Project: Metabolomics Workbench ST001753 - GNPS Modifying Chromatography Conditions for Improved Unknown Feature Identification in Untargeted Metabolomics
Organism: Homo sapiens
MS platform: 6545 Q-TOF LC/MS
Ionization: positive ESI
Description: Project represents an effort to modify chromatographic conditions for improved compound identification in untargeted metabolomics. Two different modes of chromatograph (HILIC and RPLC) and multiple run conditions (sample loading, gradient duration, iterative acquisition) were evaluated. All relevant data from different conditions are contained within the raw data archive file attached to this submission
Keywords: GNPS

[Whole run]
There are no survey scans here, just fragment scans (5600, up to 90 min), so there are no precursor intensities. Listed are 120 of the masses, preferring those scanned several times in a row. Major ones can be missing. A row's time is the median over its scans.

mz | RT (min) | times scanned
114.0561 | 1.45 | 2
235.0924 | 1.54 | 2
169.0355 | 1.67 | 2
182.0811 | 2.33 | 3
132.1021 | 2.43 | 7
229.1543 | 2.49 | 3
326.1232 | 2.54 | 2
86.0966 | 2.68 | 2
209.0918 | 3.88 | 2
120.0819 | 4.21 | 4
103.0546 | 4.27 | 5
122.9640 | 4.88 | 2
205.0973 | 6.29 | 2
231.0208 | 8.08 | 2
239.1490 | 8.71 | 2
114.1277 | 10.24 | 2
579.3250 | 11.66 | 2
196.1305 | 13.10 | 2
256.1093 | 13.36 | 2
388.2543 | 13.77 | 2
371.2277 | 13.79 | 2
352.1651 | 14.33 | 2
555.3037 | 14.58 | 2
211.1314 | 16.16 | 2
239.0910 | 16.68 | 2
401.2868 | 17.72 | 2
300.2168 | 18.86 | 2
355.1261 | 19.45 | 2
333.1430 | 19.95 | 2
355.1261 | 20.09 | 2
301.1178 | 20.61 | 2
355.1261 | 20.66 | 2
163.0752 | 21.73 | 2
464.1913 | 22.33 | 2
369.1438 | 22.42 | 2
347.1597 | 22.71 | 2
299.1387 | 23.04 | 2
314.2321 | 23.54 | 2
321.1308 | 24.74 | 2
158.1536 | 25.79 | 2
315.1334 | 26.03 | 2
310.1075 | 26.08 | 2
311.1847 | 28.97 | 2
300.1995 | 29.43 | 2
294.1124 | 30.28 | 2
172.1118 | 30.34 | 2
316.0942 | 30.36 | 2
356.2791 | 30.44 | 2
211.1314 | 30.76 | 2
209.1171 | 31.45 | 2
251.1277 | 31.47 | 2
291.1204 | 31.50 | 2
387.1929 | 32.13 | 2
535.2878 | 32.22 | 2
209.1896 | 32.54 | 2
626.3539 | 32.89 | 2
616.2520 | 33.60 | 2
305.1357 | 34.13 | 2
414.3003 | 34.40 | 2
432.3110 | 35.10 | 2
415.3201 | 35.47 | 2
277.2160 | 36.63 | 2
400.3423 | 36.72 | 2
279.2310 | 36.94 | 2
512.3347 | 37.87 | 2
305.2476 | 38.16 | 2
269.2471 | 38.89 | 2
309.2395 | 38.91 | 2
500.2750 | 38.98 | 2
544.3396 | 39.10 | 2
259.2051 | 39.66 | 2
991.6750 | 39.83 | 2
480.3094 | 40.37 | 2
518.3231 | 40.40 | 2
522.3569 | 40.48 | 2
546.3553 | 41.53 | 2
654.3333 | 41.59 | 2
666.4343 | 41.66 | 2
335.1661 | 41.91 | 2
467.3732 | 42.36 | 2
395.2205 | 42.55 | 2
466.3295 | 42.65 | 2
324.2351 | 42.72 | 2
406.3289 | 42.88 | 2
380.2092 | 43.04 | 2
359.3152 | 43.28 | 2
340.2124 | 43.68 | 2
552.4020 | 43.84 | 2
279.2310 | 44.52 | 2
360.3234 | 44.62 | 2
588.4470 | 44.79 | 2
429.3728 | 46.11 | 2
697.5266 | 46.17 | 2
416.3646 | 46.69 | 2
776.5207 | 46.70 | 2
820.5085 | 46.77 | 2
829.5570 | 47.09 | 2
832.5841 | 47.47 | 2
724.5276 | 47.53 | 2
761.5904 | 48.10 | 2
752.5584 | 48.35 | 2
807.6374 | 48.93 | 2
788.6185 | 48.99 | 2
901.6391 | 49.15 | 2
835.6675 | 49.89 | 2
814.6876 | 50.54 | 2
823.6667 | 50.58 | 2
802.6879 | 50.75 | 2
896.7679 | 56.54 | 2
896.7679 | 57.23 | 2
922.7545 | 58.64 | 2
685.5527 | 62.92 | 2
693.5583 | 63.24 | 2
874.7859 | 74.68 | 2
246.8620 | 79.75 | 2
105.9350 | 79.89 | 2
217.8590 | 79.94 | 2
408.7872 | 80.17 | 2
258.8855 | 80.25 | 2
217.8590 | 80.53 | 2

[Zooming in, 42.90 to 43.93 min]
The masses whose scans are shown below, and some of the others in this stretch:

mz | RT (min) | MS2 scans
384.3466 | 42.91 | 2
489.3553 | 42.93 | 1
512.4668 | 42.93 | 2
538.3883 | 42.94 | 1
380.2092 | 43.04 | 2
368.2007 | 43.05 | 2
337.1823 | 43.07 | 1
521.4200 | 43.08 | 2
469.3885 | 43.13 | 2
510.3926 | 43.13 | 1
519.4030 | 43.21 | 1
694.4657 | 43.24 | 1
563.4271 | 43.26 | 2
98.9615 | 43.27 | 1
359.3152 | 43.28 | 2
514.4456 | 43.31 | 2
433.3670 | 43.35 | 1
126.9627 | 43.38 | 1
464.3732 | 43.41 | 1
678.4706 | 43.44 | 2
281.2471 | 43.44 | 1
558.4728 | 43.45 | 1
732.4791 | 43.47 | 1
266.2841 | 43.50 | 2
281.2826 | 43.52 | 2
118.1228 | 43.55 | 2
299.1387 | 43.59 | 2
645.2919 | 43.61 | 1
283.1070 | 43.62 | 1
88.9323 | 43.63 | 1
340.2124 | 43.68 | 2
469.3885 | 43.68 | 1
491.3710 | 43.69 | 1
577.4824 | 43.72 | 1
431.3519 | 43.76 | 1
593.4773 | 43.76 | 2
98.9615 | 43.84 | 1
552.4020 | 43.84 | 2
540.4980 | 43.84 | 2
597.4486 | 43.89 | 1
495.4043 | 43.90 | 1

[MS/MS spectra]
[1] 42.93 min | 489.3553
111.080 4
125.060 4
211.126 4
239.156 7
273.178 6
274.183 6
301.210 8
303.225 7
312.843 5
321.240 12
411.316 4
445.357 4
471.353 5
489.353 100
No confident formula. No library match.

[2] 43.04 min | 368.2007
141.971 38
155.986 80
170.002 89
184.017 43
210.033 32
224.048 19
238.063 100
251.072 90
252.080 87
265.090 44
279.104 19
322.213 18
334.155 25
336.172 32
Ranked ion formulas (unconfirmed): C18H30N3O3S+, score 0.23. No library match.

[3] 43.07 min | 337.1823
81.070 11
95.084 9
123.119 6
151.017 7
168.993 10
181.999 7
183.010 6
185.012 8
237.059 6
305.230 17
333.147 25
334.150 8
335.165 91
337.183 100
Reads as iron adduct ion (FeC18H33O2+). Estimated probability 0.80.

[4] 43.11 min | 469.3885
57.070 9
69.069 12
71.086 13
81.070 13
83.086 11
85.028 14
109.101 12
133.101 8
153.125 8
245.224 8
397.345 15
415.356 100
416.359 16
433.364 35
Ion formula probably C28H53O5+. Estimated probability 0.65.
Fragment ions: m/z 57.070 C4H9+ | m/z 69.069 C5H9+ | m/z 71.086 C5H11+ | m/z 81.070 C6H9+ | m/z 83.086 C6H11+ | m/z 85.028 C4H5O2+ | m/z 109.101 C8H13+ | m/z 133.101 C10H13+ | m/z 397.345 C28H45O+ | m/z 415.356 C28H47O2+ (loss of 3 H2O) | m/z 433.364 C28H49O3+ (loss of 2 H2O)
Structure candidates for C28H52O5 [M+H]+, most likely first: CCCCCCCC(O)CCCCCCC(C(=O)O)C(O)CCC1(O)CCC2(CCCC2)C1 (0.07) | CCCCCCCC(O)C=CC=C(CCCCC(CCC(=O)O)CCC(C)C)CC(O)CO (in silico) (0.04) | 11-oxooctacosanedioic acid, O=C(O)CCCCCCCCCCCCCCCCC(=O)CCCCCCCCCC(=O)O (0.03) | other (0.86)

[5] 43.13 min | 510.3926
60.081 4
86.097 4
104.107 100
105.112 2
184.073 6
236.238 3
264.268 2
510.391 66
Likely formula C26H56NO6P ([M+H]+, ion C26H57NO6P+). Estimated probability 0.97. Likely class: Glycerophospholipids.
Fragment ions: m/z 104.107 C5H14NO+ | m/z 184.073 C5H15NO4P+ | m/z 510.391 precursor

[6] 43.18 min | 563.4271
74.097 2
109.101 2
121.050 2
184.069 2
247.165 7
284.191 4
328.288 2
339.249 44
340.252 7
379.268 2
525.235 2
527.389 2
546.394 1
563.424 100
Ion formula probably C32H60NaO6+. Estimated probability 0.59.
Fragment ions: m/z 247.165 C14H24NaO2+ | m/z 339.249 C18H36NaO4+ | m/z 563.424 precursor

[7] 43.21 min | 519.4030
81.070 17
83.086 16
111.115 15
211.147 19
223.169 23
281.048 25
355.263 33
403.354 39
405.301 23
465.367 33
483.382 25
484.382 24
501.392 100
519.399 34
Ion formula probably C32H55O5+. Estimated probability 0.62.
Fragment ions: m/z 81.070 C6H9+ | m/z 83.086 C6H11+ | m/z 211.147 C16H19+ | m/z 223.169 C14H23O2+ | m/z 403.354 C27H47O2+ | m/z 405.301 C25H41O4+ | m/z 483.382 C32H51O3+ (loss of 2 H2O) | m/z 501.392 C32H53O4+ (loss of H2O) | m/z 519.399 precursor

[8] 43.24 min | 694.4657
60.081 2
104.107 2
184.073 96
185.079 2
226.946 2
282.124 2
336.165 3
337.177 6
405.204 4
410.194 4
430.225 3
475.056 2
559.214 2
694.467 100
Ion formula probably C35H69NO10P+. Estimated probability 0.54.
Fragment ions: m/z 184.073 C5H15NO4P+ | m/z 694.467 precursor
Structure candidates for C35H69NO10P [M]+, most likely first: CCCCCCCCCCCC(=O)OC1C(COP(=O)(O)OCC[N+](C)(C)C)OC(OC)C1OC(=O)CCCCCCCCCCC (0.22) | other (0.78)

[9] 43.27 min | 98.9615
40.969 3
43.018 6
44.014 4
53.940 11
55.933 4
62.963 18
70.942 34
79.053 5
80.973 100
Reads as inorganic or metal-containing ion. Estimated probability 0.80.

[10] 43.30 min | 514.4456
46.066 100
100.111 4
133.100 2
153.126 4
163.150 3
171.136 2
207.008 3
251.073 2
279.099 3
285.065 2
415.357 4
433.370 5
Ranked ion formulas (unconfirmed): C30H60NO5+, score 0.77. Assuming C30H60NO5+: assigned product ions: 433.370 C28H49O3+, 153.126 C10H17O+. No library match.

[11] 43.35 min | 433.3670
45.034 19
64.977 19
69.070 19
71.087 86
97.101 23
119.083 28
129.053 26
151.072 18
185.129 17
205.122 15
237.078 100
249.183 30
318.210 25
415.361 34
Ion formula probably C28H49O3+.

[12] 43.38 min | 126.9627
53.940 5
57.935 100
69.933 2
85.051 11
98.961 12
Reads as inorganic or metal-containing ion. Estimated probability 0.80.

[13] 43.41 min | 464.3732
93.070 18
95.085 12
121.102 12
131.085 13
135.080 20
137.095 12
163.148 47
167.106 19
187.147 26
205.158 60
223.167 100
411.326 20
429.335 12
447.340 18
Neutral losses: H2O + NH3 to 429.335. Ranked ion formulas (unconfirmed): C28H50NO4+, score 0.79. Assuming C28H50NO4+: fragments: 429.335 C28H45O3+, 411.326 C28H43O2+, 223.167 C14H23O2+, 205.158 C14H21O+, 187.147 C14H19+, 167.106 C10H15O2+, 163.148 C12H19+, 137.095 C9H13O+, 135.080 C9H11O+, 131.085 C10H11+, 121.102 C9H13+, 95.085 C7H11+, 93.070 C7H9+. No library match.

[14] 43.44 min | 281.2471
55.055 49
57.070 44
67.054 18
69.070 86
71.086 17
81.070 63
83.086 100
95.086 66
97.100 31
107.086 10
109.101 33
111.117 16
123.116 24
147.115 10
Ion formula probably C18H33O2+. This scan alone may not settle the call. Estimated probability 0.83.
Fragment ions: m/z 55.055 C4H7+ | m/z 57.070 C4H9+ | m/z 67.054 C5H7+ | m/z 69.070 C5H9+ | m/z 71.086 C5H11+ | m/z 81.070 C6H9+ | m/z 83.086 C6H11+ | m/z 95.086 C7H11+ | m/z 97.100 C7H13+ | m/z 107.086 C8H11+ | m/z 109.101 C8H13+ | m/z 111.117 C8H15+ | m/z 123.116 C9H15+ | m/z 147.115 C11H15+

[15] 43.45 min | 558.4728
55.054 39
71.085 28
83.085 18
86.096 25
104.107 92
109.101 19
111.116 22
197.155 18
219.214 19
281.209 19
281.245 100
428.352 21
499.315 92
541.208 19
Ion formula probably C32H64NO6+. Estimated probability 0.56.
Fragment ions: m/z 55.054 C4H7+ | m/z 71.085 C5H11+ | m/z 83.085 C6H11+ | m/z 86.096 C5H12N+ | m/z 104.107 C5H14NO+ | m/z 109.101 C8H13+ | m/z 111.116 C8H15+ | m/z 197.155 C12H21O2+ | m/z 281.209 C17H29O3+ | m/z 281.245 C18H33O2+

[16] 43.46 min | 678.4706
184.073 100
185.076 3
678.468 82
Likely formula C35H68NO9P ([M+H]+, ion C35H69NO9P+). Estimated probability 0.79.
Fragment ions: m/z 184.073 C5H15NO4P+ | m/z 678.468 precursor

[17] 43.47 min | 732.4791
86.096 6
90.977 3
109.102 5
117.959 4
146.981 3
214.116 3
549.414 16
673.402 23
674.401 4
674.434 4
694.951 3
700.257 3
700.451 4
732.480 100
Neutral losses: CH4O to 700.451, C3H9N to 673.402. By mass alone: 109.102 C8H13+, 86.096 C5H12N+. Ranked ion formulas (unconfirmed): C36H72NNaO10P+, score 0.10. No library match.

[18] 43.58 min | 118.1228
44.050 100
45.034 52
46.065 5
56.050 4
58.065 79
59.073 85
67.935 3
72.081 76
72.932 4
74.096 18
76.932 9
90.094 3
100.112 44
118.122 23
Likely N,N-Diethylethanolamine, CCN(CC)CCO (C6H15NO, [M+H]+). Estimated probability 0.80. Likely class: Organonitrogen compounds.
Fragment ions: m/z 44.050 C2H6N+ (loss of C4H10O) | m/z 45.034 C2H5O+ (loss of C4H11N) | m/z 46.065 C2H8N+ (loss of C4H8O) | m/z 56.050 C3H6N+ | m/z 58.065 C3H8N+ (loss of C3H8O) | m/z 72.081 C4H10N+ (loss of C2H6O) | m/z 74.096 C4H12N+ (loss of C2H4O) | m/z 100.112 C6H14N+ (loss of H2O) | m/z 118.122 precursor
Structure candidates for C6H15NO [M+H]+, most likely first: N,N-Diethylethanolamine, CCN(CC)CCO (0.80) | other (0.20)

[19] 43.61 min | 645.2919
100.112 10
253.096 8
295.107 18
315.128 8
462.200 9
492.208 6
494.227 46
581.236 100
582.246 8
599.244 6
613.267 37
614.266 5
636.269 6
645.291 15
Ion formula probably C35H41N4O8+. Estimated probability 0.62. Likely class: Tetrapyrroles and derivatives.
Fragment ions: m/z 100.112 C6H14N+ | m/z 253.096 C15H13N2O2+ | m/z 295.107 C17H15N2O3+ | m/z 315.128 C12H19N4O6+ | m/z 462.200 C26H28N3O5+ | m/z 494.227 C27H32N3O6+ | m/z 581.236 C33H33N4O6+ | m/z 613.267 C34H37N4O7+ (loss of CH4O) | m/z 645.291 precursor

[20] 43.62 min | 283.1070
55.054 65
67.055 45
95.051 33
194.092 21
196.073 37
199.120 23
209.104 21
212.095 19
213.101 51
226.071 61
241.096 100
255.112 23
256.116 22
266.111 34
Ion formula probably C16H15N2O3+. Estimated probability 0.62.
Fragment ions: m/z 55.054 C4H7+ | m/z 67.055 C5H7+ | m/z 213.101 C13H13N2O+ (loss of C3H2O2) | m/z 241.096 C14H13N2O2+ (loss of C2H2O) | m/z 255.112 C15H15N2O2+ (loss of CO)

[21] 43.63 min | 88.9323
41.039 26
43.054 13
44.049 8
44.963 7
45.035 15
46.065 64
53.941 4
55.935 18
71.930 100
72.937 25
Reads as iron adduct ion (FeHO2+). Estimated probability 0.97.

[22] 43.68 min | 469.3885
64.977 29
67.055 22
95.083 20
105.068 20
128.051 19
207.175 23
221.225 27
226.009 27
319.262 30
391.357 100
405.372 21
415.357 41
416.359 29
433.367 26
Neutral losses: 2 H2O to 433.367, 3 H2O to 415.357, CH2O2 + H2O to 405.372. By mass alone: 67.055 C5H7+. No confident formula. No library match.

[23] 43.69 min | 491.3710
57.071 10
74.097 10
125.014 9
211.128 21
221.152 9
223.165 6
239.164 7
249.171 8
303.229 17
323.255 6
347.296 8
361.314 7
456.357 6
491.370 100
By mass alone: 74.097 C4H12N+. No confident formula. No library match.

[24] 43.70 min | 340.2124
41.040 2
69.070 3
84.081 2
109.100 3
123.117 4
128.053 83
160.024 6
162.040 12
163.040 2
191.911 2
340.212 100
Ion formula probably C18H30NO5+. This spectrum alone may not be enough to confirm it.

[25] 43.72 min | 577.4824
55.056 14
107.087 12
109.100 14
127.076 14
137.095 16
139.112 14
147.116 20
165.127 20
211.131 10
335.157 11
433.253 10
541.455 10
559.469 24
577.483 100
Ion formula probably C36H65O5+. This spectrum alone may not be enough to confirm it. Estimated probability 0.53.
Fragment ions: m/z 109.100 C8H13+ | m/z 127.076 C7H11O2+ | m/z 137.095 C9H13O+ | m/z 139.112 C9H15O+ | m/z 147.116 C11H15+ | m/z 165.127 C11H17O+ | m/z 211.131 C12H19O3+ | m/z 559.469 C36H63O4+ (loss of H2O) | m/z 577.483 precursor

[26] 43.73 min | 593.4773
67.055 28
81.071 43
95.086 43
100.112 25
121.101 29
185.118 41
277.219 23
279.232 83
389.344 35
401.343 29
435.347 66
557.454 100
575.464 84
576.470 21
Ion formula probably C36H65O6+. Estimated probability 0.74.
Fragment ions: m/z 67.055 C5H7+ | m/z 95.086 C7H11+ | m/z 121.101 C9H13+ | m/z 185.118 C10H17O3+ | m/z 279.232 C18H31O2+ | m/z 389.344 C26H45O2+ | m/z 401.343 C27H45O2+ | m/z 435.347 C27H47O4+ | m/z 557.454 C36H61O4+ (loss of 2 H2O) | m/z 575.464 C36H63O5+ (loss of H2O)

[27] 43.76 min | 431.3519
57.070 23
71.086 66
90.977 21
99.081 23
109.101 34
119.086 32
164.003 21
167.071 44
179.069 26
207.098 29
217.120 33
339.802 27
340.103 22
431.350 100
Ion formula probably C28H47O3+.

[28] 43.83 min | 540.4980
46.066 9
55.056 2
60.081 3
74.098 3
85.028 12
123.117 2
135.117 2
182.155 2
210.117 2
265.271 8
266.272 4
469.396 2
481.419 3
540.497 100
Ion formula probably C33H66NO4+.

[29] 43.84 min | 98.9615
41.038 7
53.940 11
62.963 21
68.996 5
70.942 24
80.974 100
Reads as inorganic or metal-containing ion. Estimated probability 0.80.

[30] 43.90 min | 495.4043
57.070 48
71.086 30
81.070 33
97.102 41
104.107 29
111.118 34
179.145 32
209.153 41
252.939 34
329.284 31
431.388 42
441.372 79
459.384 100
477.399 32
Ion formula probably C30H55O5+. Estimated probability 0.80.
Fragment ions: m/z 57.070 C4H9+ | m/z 71.086 C5H11+ | m/z 81.070 C6H9+ | m/z 97.102 C7H13+ | m/z 111.118 C8H15+ | m/z 209.153 C13H21O2+ | m/z 431.388 C29H51O2+ (loss of CH2O2 + H2O) | m/z 441.372 C30H49O2+ (loss of 3 H2O) | m/z 459.384 C30H51O3+ (loss of 2 H2O)

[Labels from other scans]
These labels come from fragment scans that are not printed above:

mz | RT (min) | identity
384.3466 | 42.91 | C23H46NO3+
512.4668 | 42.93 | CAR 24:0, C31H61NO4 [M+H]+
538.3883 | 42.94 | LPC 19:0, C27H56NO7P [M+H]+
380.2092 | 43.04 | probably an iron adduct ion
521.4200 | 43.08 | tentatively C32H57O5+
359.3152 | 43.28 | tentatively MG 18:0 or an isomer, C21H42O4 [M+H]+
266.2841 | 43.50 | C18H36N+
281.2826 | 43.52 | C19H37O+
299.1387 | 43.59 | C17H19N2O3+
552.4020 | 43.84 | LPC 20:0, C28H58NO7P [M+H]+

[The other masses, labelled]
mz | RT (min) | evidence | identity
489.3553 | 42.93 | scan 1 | not assigned
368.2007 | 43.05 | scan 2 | not assigned
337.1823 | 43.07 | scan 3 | probably an iron adduct ion
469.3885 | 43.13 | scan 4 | tentatively C28H53O5+
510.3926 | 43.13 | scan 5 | probably C26H56NO6P [M+H]+
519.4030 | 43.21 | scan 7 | tentatively C32H55O5+
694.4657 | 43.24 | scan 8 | tentatively C35H69NO10P+
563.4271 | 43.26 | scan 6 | tentatively C32H60NaO6+
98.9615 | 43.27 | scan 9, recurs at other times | probably an inorganic or metal-containing ion (perhaps background, or a peak's tail)
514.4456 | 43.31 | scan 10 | not assigned
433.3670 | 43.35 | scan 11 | tentatively C28H49O3+
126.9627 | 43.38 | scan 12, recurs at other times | probably an inorganic or metal-containing ion (perhaps background, or a peak's tail)
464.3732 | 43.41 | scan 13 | not assigned
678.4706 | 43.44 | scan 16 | probably C35H68NO9P [M+H]+
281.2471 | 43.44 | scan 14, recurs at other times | tentatively C18H33O2+ (perhaps background, or a peak's tail)
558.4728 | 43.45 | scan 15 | tentatively C32H64NO6+
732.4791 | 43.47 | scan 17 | not assigned
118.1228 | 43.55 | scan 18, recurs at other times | likely N,N-Diethylethanolamine, C6H15NO [M+H]+, usually a lab contaminant (perhaps background, or a peak's tail)
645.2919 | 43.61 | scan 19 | tentatively C35H41N4O8+
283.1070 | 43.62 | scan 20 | tentatively C16H15N2O3+
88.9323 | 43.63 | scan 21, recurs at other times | probably an iron adduct ion (perhaps background, or a peak's tail)
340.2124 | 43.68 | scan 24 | tentatively C18H30NO5+
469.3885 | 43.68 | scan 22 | not assigned
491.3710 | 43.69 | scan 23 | not assigned
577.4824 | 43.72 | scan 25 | tentatively C36H65O5+
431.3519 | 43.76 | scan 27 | tentatively C28H47O3+
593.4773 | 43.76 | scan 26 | tentatively C36H65O6+
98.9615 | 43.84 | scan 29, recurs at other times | probably an inorganic or metal-containing ion (perhaps background, or a peak's tail)
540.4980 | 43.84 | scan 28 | tentatively C33H66NO4+
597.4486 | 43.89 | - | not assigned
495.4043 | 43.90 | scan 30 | tentatively C30H55O5+